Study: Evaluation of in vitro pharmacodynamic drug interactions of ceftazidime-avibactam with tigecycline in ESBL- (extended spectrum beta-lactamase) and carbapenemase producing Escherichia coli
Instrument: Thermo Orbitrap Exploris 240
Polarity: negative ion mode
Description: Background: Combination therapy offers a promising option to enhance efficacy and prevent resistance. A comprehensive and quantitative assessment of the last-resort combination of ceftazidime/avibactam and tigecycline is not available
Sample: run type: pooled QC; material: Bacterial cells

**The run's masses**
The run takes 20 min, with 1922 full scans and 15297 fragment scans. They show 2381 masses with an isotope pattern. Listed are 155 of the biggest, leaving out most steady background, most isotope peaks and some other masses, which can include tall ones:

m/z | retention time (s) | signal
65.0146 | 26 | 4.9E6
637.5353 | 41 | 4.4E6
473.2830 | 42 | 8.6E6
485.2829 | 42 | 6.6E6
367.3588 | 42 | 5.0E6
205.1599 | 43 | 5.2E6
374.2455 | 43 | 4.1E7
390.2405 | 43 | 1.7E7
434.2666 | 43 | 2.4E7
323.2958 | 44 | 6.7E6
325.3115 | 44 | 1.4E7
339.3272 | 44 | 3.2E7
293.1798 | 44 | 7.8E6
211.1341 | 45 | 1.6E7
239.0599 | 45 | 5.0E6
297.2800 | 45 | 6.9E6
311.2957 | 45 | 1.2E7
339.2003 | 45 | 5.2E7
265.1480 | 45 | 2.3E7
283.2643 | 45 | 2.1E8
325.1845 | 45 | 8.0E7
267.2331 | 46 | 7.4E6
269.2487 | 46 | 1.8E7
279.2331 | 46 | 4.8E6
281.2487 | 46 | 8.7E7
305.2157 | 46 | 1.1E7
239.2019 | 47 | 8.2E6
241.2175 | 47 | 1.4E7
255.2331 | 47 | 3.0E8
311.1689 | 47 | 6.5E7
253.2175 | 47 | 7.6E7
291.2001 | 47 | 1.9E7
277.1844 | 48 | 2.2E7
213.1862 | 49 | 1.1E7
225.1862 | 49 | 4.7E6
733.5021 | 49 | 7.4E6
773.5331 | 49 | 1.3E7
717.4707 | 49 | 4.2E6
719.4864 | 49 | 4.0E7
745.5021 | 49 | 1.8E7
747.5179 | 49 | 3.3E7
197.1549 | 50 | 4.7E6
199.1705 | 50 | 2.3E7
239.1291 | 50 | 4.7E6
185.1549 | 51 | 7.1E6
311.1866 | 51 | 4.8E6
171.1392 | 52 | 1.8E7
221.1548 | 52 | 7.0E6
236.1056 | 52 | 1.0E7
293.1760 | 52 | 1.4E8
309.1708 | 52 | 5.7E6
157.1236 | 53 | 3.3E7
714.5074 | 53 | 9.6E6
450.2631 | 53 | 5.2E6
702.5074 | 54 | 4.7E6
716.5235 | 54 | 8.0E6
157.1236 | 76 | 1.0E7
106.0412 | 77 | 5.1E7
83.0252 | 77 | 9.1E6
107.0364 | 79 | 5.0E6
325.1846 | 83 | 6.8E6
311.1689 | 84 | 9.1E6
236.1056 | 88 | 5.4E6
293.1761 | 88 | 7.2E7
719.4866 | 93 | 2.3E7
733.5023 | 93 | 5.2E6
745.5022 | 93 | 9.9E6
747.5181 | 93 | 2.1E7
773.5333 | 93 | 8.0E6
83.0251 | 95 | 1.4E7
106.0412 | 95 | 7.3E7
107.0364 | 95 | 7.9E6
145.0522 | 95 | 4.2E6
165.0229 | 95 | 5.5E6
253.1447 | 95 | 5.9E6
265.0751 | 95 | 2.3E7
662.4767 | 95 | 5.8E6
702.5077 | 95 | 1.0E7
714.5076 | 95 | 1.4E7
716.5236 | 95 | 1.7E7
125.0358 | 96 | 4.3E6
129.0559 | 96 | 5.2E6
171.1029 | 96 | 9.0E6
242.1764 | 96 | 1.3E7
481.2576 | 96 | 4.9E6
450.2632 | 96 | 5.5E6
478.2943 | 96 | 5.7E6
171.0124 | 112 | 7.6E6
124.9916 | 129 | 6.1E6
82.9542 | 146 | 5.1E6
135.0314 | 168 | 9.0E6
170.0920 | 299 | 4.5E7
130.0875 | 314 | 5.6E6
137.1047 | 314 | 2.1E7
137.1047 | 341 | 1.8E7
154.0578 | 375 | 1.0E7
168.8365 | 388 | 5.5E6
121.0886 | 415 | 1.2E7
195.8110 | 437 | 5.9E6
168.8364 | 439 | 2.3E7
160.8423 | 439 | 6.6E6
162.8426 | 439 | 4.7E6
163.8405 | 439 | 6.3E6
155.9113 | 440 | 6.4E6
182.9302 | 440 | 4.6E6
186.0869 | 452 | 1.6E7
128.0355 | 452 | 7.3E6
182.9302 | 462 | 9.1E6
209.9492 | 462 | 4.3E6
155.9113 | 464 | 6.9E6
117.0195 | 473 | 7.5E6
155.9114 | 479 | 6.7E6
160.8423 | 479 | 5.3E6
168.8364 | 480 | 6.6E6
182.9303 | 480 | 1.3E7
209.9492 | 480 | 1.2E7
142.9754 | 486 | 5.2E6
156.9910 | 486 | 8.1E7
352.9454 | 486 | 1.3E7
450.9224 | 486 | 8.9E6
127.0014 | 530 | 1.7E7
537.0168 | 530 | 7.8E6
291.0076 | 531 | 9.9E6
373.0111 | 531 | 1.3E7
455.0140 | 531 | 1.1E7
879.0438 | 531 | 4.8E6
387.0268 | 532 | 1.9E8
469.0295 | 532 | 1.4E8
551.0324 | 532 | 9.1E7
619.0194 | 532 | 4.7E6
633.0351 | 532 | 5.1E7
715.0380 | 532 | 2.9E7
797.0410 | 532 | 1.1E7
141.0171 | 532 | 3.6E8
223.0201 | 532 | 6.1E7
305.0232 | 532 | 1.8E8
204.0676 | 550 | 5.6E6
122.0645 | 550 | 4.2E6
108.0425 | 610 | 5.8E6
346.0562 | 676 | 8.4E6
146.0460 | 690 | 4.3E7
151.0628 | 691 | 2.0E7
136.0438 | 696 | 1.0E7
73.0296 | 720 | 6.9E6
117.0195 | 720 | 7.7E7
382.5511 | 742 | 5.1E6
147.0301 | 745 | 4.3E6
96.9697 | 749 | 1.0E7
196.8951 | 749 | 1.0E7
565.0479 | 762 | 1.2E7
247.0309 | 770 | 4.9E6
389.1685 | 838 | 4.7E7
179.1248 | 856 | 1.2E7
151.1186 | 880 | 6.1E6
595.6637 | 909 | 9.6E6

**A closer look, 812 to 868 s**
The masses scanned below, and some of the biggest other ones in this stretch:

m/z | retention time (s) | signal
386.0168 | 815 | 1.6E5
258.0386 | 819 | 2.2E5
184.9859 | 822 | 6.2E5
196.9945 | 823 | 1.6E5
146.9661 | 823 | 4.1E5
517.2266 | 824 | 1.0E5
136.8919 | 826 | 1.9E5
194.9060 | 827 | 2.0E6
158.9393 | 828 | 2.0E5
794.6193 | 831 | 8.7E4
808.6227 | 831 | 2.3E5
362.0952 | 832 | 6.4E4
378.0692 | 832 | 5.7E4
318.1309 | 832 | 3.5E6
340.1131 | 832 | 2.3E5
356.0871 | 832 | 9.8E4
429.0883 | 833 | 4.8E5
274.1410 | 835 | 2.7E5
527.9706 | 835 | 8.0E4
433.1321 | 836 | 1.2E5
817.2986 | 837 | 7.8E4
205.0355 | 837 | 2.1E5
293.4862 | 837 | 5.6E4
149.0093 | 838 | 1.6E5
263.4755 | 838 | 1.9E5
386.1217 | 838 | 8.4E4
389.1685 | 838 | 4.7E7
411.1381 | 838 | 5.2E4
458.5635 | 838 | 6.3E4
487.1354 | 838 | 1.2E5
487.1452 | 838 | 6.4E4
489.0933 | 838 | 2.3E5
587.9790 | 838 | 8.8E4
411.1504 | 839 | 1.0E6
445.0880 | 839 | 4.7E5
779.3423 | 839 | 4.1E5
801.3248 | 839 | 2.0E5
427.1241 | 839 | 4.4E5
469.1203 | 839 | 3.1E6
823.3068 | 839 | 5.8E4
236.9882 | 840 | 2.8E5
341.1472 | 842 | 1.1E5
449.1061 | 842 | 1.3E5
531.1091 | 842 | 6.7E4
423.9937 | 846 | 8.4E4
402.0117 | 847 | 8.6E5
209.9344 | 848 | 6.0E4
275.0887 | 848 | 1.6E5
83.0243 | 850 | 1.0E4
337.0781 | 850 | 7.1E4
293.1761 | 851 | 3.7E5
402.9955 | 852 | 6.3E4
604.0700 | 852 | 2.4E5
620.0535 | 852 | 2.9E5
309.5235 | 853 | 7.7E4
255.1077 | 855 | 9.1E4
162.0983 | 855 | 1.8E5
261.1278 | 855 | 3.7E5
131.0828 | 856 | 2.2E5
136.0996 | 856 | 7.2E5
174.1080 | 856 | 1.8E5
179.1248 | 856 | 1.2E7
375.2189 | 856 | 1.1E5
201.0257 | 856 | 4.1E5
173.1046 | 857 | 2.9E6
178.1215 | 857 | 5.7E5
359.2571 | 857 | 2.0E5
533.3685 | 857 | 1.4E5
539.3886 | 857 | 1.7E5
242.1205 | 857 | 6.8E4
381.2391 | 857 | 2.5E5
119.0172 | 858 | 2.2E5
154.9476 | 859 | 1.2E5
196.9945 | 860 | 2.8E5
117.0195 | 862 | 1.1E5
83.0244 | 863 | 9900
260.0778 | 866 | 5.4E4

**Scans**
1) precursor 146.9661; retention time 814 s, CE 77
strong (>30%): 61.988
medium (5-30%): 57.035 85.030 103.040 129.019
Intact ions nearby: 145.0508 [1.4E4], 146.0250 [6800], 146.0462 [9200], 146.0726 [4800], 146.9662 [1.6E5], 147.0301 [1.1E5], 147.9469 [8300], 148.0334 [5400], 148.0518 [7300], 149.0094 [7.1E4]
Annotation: No confident formula. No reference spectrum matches.

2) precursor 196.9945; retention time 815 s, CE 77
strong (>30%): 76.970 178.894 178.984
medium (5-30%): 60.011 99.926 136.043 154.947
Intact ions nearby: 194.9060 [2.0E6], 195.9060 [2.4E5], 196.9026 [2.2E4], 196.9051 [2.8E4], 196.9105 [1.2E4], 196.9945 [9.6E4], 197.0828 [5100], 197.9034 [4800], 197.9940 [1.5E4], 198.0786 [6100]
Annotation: Likely inorganic or metal-containing ion.

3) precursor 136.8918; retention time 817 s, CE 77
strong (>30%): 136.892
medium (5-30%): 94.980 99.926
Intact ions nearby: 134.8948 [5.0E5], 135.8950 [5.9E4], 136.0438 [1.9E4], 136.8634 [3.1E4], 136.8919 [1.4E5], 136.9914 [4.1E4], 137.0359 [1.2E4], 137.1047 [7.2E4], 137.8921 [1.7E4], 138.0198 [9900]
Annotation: Likely inorganic or metal-containing ion. A better scan would help confirm this. The spectrum may be mixed.

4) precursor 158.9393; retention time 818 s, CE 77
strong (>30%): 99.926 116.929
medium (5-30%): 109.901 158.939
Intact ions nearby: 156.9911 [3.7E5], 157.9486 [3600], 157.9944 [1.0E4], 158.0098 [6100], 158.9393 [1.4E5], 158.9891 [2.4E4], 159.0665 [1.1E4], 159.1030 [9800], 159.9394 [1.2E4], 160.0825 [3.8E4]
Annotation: Likely inorganic or metal-containing ion. A better scan would help confirm this.

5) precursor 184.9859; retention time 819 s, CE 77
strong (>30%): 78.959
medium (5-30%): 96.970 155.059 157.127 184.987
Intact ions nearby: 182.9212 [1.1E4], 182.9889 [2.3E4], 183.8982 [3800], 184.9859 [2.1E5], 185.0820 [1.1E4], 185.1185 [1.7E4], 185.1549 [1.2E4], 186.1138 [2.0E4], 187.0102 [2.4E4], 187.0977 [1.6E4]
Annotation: [M-H]- of C3H7O7P; a weak lead is 2-phosphoglyceric acid, O=C(O)C(CO)OP(=O)(O)O or something close to it.
Assigned peaks:
  184.987 = precursor
  96.970 = H2O4P- loss of C3H4O3
  78.959 = O3P- loss of C3H6O4

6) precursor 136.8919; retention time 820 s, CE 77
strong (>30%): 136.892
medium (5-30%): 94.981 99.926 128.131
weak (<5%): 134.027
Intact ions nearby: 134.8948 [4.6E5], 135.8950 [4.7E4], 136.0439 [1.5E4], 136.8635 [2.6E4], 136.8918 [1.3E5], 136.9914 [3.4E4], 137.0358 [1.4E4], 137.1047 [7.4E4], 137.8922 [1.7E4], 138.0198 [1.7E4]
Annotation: Likely inorganic or metal-containing ion. A better scan would help confirm this. The spectrum may be mixed.

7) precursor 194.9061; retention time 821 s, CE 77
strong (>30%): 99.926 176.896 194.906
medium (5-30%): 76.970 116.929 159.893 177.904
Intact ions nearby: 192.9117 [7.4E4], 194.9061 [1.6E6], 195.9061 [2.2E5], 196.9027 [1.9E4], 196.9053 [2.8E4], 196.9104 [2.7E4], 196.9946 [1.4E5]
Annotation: Likely inorganic or metal-containing ion.

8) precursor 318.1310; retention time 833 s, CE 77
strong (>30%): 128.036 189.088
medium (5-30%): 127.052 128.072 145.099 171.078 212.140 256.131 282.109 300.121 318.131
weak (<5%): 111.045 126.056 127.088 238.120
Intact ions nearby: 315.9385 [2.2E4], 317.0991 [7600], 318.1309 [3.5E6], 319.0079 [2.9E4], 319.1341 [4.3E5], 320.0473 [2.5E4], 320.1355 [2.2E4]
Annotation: Composition C12H20N3O7-; not identified further. Class: Carboxylic acids and derivatives.
Assigned peaks:
  318.131 = precursor
  300.121 = C12H18N3O6- loss of H2O
  282.109 = C12H16N3O5- loss of 2 H2O
  256.131 = C11H18N3O4- loss of CH2O3
  212.140 = C10H18N3O2- loss of C2H2O5
  189.088 = C7H13N2O4- loss of C5H7NO3
  171.078 = C7H11N2O3- loss of C5H9NO4
  145.099 = C6H13N2O2- loss of C6H7NO5
  128.072 = C6H10NO2- loss of C6H10N2O5
  128.036 = C5H6NO3- loss of C7H14N2O4
  127.052 = C5H7N2O2- loss of C7H13NO5

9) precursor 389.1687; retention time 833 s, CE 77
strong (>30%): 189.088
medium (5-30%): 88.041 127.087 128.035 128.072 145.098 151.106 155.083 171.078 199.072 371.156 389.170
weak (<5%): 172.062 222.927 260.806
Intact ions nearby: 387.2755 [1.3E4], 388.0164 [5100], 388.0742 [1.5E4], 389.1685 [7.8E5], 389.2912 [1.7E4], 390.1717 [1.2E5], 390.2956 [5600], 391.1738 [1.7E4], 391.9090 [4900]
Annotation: [M-H]- of C15H26N4O8; probably alanyl-gamma-glutamyl-meso-diaminopimelic acid, CC(N)C(=O)NC(CCC(=O)NC(CCCC(N)C(=O)O)C(=O)O)C(=O)O or a near isomer.
Assigned peaks:
  389.170 = precursor
  199.072 = C8H11N2O4- loss of C7H14N2O4
  189.088 = C7H13N2O4-
  171.078 = C7H11N2O3-
  155.083 = C7H11N2O2-
  145.098 = C6H13N2O2-
  128.072 = C6H10NO2-
  128.035 = C5H6NO3-
  127.087 = C6H11N2O-
  88.041 = C3H6NO2-

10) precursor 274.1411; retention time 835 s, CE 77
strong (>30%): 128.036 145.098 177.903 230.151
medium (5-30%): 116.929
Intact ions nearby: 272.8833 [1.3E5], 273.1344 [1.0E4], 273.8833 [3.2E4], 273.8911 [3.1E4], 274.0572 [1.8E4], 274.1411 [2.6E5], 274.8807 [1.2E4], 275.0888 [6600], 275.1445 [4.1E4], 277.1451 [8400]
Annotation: Composition C11H20N3O5-; not identified further. Class: Carboxylic acids and derivatives.
Assigned peaks:
  230.151 = C10H20N3O3- loss of CO2
  145.098 = C6H13N2O2- loss of C5H7NO3
  128.036 = C5H6NO3- loss of C6H14N2O2

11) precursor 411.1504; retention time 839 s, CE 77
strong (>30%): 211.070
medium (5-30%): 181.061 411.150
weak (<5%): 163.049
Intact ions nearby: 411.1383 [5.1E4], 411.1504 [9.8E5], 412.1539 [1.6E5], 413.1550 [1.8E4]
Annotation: Elutes with scan 9, and the two masses fit one molecule, C15H26N4O8, as [M-H]- there and [M+Na-2H]- here. That would make the ion C15H24N4NaO8-.
Assigned peaks:
  411.150 = precursor
  211.070 = C7H12N2NaO4-

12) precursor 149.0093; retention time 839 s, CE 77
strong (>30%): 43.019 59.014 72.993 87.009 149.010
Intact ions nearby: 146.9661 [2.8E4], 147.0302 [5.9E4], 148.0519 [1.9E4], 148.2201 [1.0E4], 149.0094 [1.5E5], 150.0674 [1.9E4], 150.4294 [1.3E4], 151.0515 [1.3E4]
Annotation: [M-H]- of C4H6O6: Tartaric acid, O=C(O)C(O)C(O)C(=O)O. Class: Organooxygen compounds.
Chance of each structure for C4H6O6 [M-H]-:
  Tartaric acid, O=C(O)C(O)C(O)C(=O)O: 0.91
  other: 0.09
Assigned peaks:
  149.010 = precursor
  87.009 = C3H3O3- loss of CH2O3
  72.993 = C2HO3- loss of C2H4O3
  59.014 = C2H3O2- acetate or sugar cross-ring ion
  43.019 = C2H3O- loss of C2H2O5

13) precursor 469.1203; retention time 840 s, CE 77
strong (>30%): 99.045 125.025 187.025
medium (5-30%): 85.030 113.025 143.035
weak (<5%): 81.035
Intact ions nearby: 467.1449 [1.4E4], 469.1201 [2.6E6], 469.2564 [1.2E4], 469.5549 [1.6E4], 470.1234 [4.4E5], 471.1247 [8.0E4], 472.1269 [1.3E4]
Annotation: Best ion formula, uncertain: C17H25O15-. Class: Organooxygen compounds.
Assigned peaks:
  187.025 = C7H7O6-
  143.035 = C6H7O4-
  125.025 = C6H5O3-
  113.025 = C5H5O3-
  99.045 = C5H7O2-
  85.030 = C4H5O2-
  81.035 = C5H5O-

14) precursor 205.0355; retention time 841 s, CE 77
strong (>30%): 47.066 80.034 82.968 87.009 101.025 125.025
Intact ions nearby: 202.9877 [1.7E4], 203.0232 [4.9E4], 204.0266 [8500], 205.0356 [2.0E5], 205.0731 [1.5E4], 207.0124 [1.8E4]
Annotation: Ion C7H9O7-, likely [M-H]- of C7H10O7; structure open.
Chance of each structure for C7H10O7 [M-H]-:
  Homocitric acid, O=C(O)CCC(O)(CC(=O)O)C(=O)O: 0.29
  3-(carboxymethyl)-3-hydroxypentanedioic acid, O=C(O)CC(O)(CC(=O)O)CC(=O)O: 0.15
  2-methylcitrate, CC(C(=O)O)C(O)(CC(=O)O)C(=O)O: 0.09
  other: 0.47
Assigned peaks:
  125.025 = C6H5O3- loss of CH4O4
  101.025 = C4H5O3- loss of C3H4O4
  87.009 = C3H3O3- loss of C4H6O4

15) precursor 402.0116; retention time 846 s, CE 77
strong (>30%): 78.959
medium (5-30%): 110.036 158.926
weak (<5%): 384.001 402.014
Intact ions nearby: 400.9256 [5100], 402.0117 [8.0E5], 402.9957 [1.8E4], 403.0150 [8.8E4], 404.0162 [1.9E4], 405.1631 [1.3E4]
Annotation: Level 2: Cytidine 5'-diphosphate | C9H15N3O11P2 | [M-H]- | N=c1ccn(C2OC(COP(=O)(O)OP(=O)(O)O)C(O)C2O)c(O)n1 Isomers are not excluded. (Pyrimidine nucleotides).
Assigned peaks:
  402.014 = precursor
  110.036 = C4H4N3O- from *n1ccc(=N)nc1O
  78.959 = O3P- metaphosphate

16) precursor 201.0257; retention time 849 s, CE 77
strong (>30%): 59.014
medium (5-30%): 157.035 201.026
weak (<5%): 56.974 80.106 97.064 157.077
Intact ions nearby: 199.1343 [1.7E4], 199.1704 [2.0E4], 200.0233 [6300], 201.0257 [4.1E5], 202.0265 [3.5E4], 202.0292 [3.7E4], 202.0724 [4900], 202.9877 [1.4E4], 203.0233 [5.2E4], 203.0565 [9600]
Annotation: Ranked ion formulas (unconfirmed): C5H13O4S2- 0.12. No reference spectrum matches.

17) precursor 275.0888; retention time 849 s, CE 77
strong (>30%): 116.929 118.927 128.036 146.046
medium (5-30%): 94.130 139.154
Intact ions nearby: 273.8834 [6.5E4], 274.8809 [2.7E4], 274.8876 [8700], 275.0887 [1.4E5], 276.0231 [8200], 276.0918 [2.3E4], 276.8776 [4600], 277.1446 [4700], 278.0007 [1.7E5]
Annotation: Composition C10H15N2O7-; not identified further. Class: Carboxylic acids and derivatives.
Assigned peaks:
  146.046 = C5H8NO4- loss of C5H7NO3
  128.036 = C5H6NO3- loss of C5H9NO4

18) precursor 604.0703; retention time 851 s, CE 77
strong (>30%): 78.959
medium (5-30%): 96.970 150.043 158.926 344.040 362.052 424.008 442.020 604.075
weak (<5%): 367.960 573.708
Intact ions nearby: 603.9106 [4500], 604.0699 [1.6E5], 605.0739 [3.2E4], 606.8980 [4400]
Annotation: [M-H]- of Guanosine diphosphate mannose (C16H25N5O16P2); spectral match. N=c1nc(O)c2ncn(C3OC(COP(=O)(O)OP(=O)(O)OC4OC(CO)C(O)C(O)C4O)C(O)C3O)c2[nH]1 Regioisomers cannot be ruled out by MS2. Class: Nucleosides, nucleotides, and analogues > Purine nucleotides.
Assigned peaks:
  604.075 = precursor
  424.008 = C10H12N5O10P2- loss of C6H12O6
  362.052 = C8H18N3O9P2-
  150.043 = C5H4N5O-
  96.970 = H2O4P-
  78.959 = O3P-

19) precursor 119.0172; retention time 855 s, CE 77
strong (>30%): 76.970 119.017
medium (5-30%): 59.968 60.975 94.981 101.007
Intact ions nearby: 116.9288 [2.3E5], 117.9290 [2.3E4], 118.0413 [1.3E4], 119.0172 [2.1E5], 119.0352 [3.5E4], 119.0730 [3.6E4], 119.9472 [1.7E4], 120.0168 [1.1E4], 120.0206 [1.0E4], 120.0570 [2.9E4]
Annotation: Best ion formula, uncertain: C4H7O2S-. Class: Sulfonyls.
Assigned peaks:
  119.017 = precursor
  101.007 = C4H5OS- loss of H2O
  76.970 = CHO2S- loss of C3H6
  60.975 = CHOS- loss of C3H6O

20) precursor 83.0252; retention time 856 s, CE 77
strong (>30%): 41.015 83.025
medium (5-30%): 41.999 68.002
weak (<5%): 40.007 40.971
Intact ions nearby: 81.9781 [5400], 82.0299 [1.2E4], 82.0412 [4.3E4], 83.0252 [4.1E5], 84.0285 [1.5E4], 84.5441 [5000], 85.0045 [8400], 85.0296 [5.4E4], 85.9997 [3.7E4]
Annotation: Ion C3H3N2O-, likely [M-H]- of C3H4N2O; structure open.
Chance of each structure for C3H4N2O [M-H]-:
  N-cyanoacetamide, CC(=O)NC#N: 0.43
  other: 0.57
Assigned peaks:
  83.025 = precursor
  68.002 = C2N2O-•
  41.999 = CNO- loss of C2H3N

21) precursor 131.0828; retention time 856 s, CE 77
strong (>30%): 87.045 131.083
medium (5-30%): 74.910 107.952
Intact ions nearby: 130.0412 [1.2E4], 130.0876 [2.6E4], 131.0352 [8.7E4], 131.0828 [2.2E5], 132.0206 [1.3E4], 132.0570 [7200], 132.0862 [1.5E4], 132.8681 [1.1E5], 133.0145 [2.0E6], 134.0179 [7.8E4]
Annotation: Composition C5H11N2O2-; not identified further. May be an in-source fragment.
Assigned peaks:
  131.083 = precursor
  87.045 = C4H7O2- loss of CH4N2

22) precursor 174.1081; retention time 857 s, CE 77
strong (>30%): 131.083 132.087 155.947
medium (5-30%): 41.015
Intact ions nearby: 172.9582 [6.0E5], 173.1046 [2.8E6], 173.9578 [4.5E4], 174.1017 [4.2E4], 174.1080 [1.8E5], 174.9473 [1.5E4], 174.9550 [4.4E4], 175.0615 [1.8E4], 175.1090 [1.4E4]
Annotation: Composition C6H13N4O2-; not identified further. The selected precursor is its M+1 isotope peak.

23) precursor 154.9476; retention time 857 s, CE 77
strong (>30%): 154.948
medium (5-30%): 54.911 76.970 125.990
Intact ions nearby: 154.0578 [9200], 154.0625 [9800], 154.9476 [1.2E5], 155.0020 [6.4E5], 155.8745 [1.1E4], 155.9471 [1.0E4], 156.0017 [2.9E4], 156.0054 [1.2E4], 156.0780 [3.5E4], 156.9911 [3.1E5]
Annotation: Composition C2H3O4S2-; not identified further. Another ion of the same compound would help confirm this.
Assigned peaks:
  154.948 = precursor
  76.970 = CHO2S- loss of CH2O2S

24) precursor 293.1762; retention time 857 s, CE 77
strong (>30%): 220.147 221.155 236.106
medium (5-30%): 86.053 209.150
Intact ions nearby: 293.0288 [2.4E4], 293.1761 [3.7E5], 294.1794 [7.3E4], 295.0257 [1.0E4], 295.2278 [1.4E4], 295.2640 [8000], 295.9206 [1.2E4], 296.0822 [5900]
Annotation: Precursor ion composition C17H25O4-; no structure assigned.
Assigned peaks:
  236.106 = C13H16O4-•
  221.155 = C14H21O2- loss of C3H4O2
  220.147 = C14H20O2-•

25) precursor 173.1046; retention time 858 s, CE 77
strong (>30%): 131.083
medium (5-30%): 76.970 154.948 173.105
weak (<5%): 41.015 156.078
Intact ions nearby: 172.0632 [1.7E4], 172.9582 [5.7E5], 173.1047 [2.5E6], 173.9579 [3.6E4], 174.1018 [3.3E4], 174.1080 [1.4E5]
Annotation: Composition C6H13N4O2-; not identified further. Class: Carboxylic acids and derivatives.
Assigned peaks:
  173.105 = precursor
  156.078 = C6H10N3O2- loss of NH3
  131.083 = C5H11N2O2- loss of CH2N2

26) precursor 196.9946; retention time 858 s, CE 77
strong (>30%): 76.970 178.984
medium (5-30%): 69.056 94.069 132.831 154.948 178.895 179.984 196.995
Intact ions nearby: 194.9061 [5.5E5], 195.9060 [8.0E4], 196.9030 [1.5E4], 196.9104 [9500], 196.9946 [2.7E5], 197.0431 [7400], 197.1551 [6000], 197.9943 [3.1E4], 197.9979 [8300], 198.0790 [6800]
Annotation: Likely inorganic or metal-containing ion.

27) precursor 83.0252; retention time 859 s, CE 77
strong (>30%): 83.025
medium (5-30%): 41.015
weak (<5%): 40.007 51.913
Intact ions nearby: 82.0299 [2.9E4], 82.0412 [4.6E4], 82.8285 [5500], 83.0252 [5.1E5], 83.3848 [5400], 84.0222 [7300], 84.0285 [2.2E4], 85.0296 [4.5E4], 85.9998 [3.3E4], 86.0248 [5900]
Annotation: Composition C3H3N2O-; not identified further.
Chance of each structure for C3H4N2O [M-H]-:
  1,3-Dihydroimidazol-2-one, O=c1[nH]cc[nH]1: 0.28
  Cyanoacetamide, N#CCC(N)=O: 0.05
  4H-1,3-oxazol-5-imine, N=C1CN=CO1: 0.04
  other: 0.63

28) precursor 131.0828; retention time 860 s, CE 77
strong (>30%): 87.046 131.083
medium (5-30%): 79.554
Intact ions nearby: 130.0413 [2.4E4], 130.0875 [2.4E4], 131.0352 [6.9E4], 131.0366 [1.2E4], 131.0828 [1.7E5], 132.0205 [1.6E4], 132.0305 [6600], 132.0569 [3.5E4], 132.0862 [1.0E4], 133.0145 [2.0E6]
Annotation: Comes out with scan 25, whose fragments include this mass, so it may be a piece broken off in the ion source. From this scan alone: Ion C5H11N2O2-, likely [M-H]- of C5H12N2O2; structure open. A better scan would help confirm this.
Assigned peaks:
  131.083 = precursor
  87.046 = C4H7O2- loss of CH4N2

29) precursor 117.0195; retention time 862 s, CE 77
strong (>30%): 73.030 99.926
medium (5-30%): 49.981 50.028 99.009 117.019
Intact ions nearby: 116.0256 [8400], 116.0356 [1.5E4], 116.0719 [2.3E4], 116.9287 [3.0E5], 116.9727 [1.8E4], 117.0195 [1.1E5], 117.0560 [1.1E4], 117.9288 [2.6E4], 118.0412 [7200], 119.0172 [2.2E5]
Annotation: Composition C4H5O4-; not identified further. The spectrum may be mixed.

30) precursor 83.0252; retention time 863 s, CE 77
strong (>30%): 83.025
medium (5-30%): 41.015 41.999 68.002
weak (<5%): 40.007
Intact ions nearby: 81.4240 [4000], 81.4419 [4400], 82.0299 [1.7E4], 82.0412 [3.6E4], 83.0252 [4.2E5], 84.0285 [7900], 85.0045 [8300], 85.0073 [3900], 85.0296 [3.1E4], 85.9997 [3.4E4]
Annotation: Ion C3H3N2O-, likely [M-H]- of C3H4N2O; structure open.
Chance of each structure for C3H4N2O [M-H]-:
  N-cyanoacetamide, CC(=O)NC#N: 0.43
  other: 0.57
Assigned peaks:
  83.025 = precursor
  68.002 = C2N2O-•
  41.999 = CNO- loss of C2H3N

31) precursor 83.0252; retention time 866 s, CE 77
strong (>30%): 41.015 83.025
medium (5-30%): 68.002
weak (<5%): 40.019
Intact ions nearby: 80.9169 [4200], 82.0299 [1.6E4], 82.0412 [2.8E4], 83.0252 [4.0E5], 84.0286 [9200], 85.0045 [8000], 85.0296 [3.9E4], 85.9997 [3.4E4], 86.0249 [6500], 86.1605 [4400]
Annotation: Ion C3H3N2O-, likely [M-H]- of C3H4N2O; structure open.
Chance of each structure for C3H4N2O [M-H]-:
  N-cyanoacetamide, CC(=O)NC#N: 0.43
  other: 0.57
Assigned peaks:
  83.025 = precursor
  68.002 = C2N2O-•
  40.019 = C2H2N- loss of HNCO

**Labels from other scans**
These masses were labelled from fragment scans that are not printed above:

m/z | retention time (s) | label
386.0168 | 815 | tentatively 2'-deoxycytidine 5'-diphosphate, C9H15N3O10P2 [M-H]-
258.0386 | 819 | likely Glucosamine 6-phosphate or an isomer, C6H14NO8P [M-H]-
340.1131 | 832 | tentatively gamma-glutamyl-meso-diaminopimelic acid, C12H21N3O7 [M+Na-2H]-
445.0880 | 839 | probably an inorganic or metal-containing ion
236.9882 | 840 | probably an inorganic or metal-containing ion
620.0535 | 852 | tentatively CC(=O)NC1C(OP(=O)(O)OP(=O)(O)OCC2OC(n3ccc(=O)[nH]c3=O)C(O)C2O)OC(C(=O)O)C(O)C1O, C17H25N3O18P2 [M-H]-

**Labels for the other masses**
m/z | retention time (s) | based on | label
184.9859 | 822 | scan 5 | tentatively 2-phosphoglyceric acid or an isomer, C3H7O7P [M-H]-
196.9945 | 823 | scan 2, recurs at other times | probably an inorganic or metal-containing ion (perhaps background, or a peak's tail)
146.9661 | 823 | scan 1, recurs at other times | unassigned (perhaps background, or a peak's tail)
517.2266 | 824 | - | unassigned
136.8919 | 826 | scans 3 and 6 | probably an inorganic or metal-containing ion
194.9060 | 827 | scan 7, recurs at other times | probably an inorganic or metal-containing ion (perhaps background, or a peak's tail)
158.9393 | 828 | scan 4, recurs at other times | probably an inorganic or metal-containing ion (perhaps background, or a peak's tail)
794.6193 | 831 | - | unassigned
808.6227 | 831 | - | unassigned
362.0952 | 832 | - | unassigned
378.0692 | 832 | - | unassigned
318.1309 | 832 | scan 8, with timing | probably [M-H]- of the molecule that gives 340.1131 (tentatively gamma-glutamyl-meso-diaminopimelic acid)
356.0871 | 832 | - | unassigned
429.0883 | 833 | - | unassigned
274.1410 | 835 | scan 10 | C11H20N3O5-
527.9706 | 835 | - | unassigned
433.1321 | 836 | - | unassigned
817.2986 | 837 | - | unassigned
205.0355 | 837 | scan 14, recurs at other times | probably C7H10O7 [M-H]- (perhaps background, or a peak's tail)
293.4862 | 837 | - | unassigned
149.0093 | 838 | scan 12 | Tartaric acid, C4H6O6 [M-H]-
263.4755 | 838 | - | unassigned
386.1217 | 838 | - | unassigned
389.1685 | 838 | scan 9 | likely alanyl-gamma-glutamyl-meso-diaminopimelic acid or an isomer, C15H26N4O8 [M-H]-
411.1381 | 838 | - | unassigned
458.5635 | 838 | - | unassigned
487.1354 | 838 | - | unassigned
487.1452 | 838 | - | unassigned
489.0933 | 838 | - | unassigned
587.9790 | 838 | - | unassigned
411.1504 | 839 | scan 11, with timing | probably [M+Na-2H]- of the molecule that gives 389.1685 (C15H26N4O8)
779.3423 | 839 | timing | probably [2M-H]- of the molecule that gives 389.1685 (C15H26N4O8)
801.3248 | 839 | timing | probably [2M+Na-2H]- of the molecule that gives 389.1685 (C15H26N4O8)
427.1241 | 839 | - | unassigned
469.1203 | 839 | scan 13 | tentatively C17H25O15-
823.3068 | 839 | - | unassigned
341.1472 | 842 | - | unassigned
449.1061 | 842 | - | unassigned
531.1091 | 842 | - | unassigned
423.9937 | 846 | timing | probably [M+Na-2H]- of the molecule that gives 402.0117 (putatively Cytidine 5'-diphosphate)
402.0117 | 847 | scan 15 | putatively Cytidine 5'-diphosphate, C9H15N3O11P2 [M-H]-
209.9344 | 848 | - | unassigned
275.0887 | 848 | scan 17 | C10H15N2O7-
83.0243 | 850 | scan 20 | probably C3H4N2O [M-H]-
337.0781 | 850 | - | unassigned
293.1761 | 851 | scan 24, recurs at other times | C17H25O4- (perhaps background, or a peak's tail)
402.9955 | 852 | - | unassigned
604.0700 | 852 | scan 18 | putatively Guanosine diphosphate mannose or an isomer, C16H25N5O16P2 [M-H]-
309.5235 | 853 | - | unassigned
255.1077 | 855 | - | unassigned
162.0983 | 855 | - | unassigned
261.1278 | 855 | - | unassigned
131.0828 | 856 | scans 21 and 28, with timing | C5H11N2O2-, probably an in-source fragment of the molecule that gives 173.1046 (C6H13N4O2-)
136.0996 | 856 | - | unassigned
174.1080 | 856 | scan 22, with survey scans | probably an isotope peak of 173.1046
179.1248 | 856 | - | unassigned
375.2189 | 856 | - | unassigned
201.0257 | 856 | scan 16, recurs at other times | unassigned (perhaps background, or a peak's tail)
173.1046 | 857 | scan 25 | C6H13N4O2-
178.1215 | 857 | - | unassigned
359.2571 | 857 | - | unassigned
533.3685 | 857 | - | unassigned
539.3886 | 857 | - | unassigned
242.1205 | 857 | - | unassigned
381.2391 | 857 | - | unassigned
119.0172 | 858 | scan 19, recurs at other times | tentatively C4H7O2S- (perhaps background, or a peak's tail)
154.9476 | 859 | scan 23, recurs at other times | probably C2H3O4S2- (perhaps background, or a peak's tail)
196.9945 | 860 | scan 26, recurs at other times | probably an inorganic or metal-containing ion (perhaps background, or a peak's tail)
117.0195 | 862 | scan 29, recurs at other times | probably C4H5O4- (the spectrum may be mixed) (perhaps background, or a peak's tail)
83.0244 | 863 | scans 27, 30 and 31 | probably C3H4N2O [M-H]-
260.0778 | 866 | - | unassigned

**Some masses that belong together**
- At 832 s, 2 masses probably come from one molecule, tentatively gamma-glutamyl-meso-diaminopimelic acid (C12H21N3O7): 340.1131 [M+Na-2H]- and 318.1309 [M-H]-.
- At 838 s, 4 masses probably come from one molecule, likely alanyl-gamma-glutamyl-meso-diaminopimelic acid or an isomer (C15H26N4O8): 389.1685 [M-H]-, 411.1504 [M+Na-2H]-, 779.3423 [2M-H]- and 801.3248 [2M+Na-2H]-.
- At 847 s, 2 masses probably come from one molecule, putatively Cytidine 5'-diphosphate (C9H15N3O11P2): 402.0117 [M-H]- and 423.9937 [M+Na-2H]-.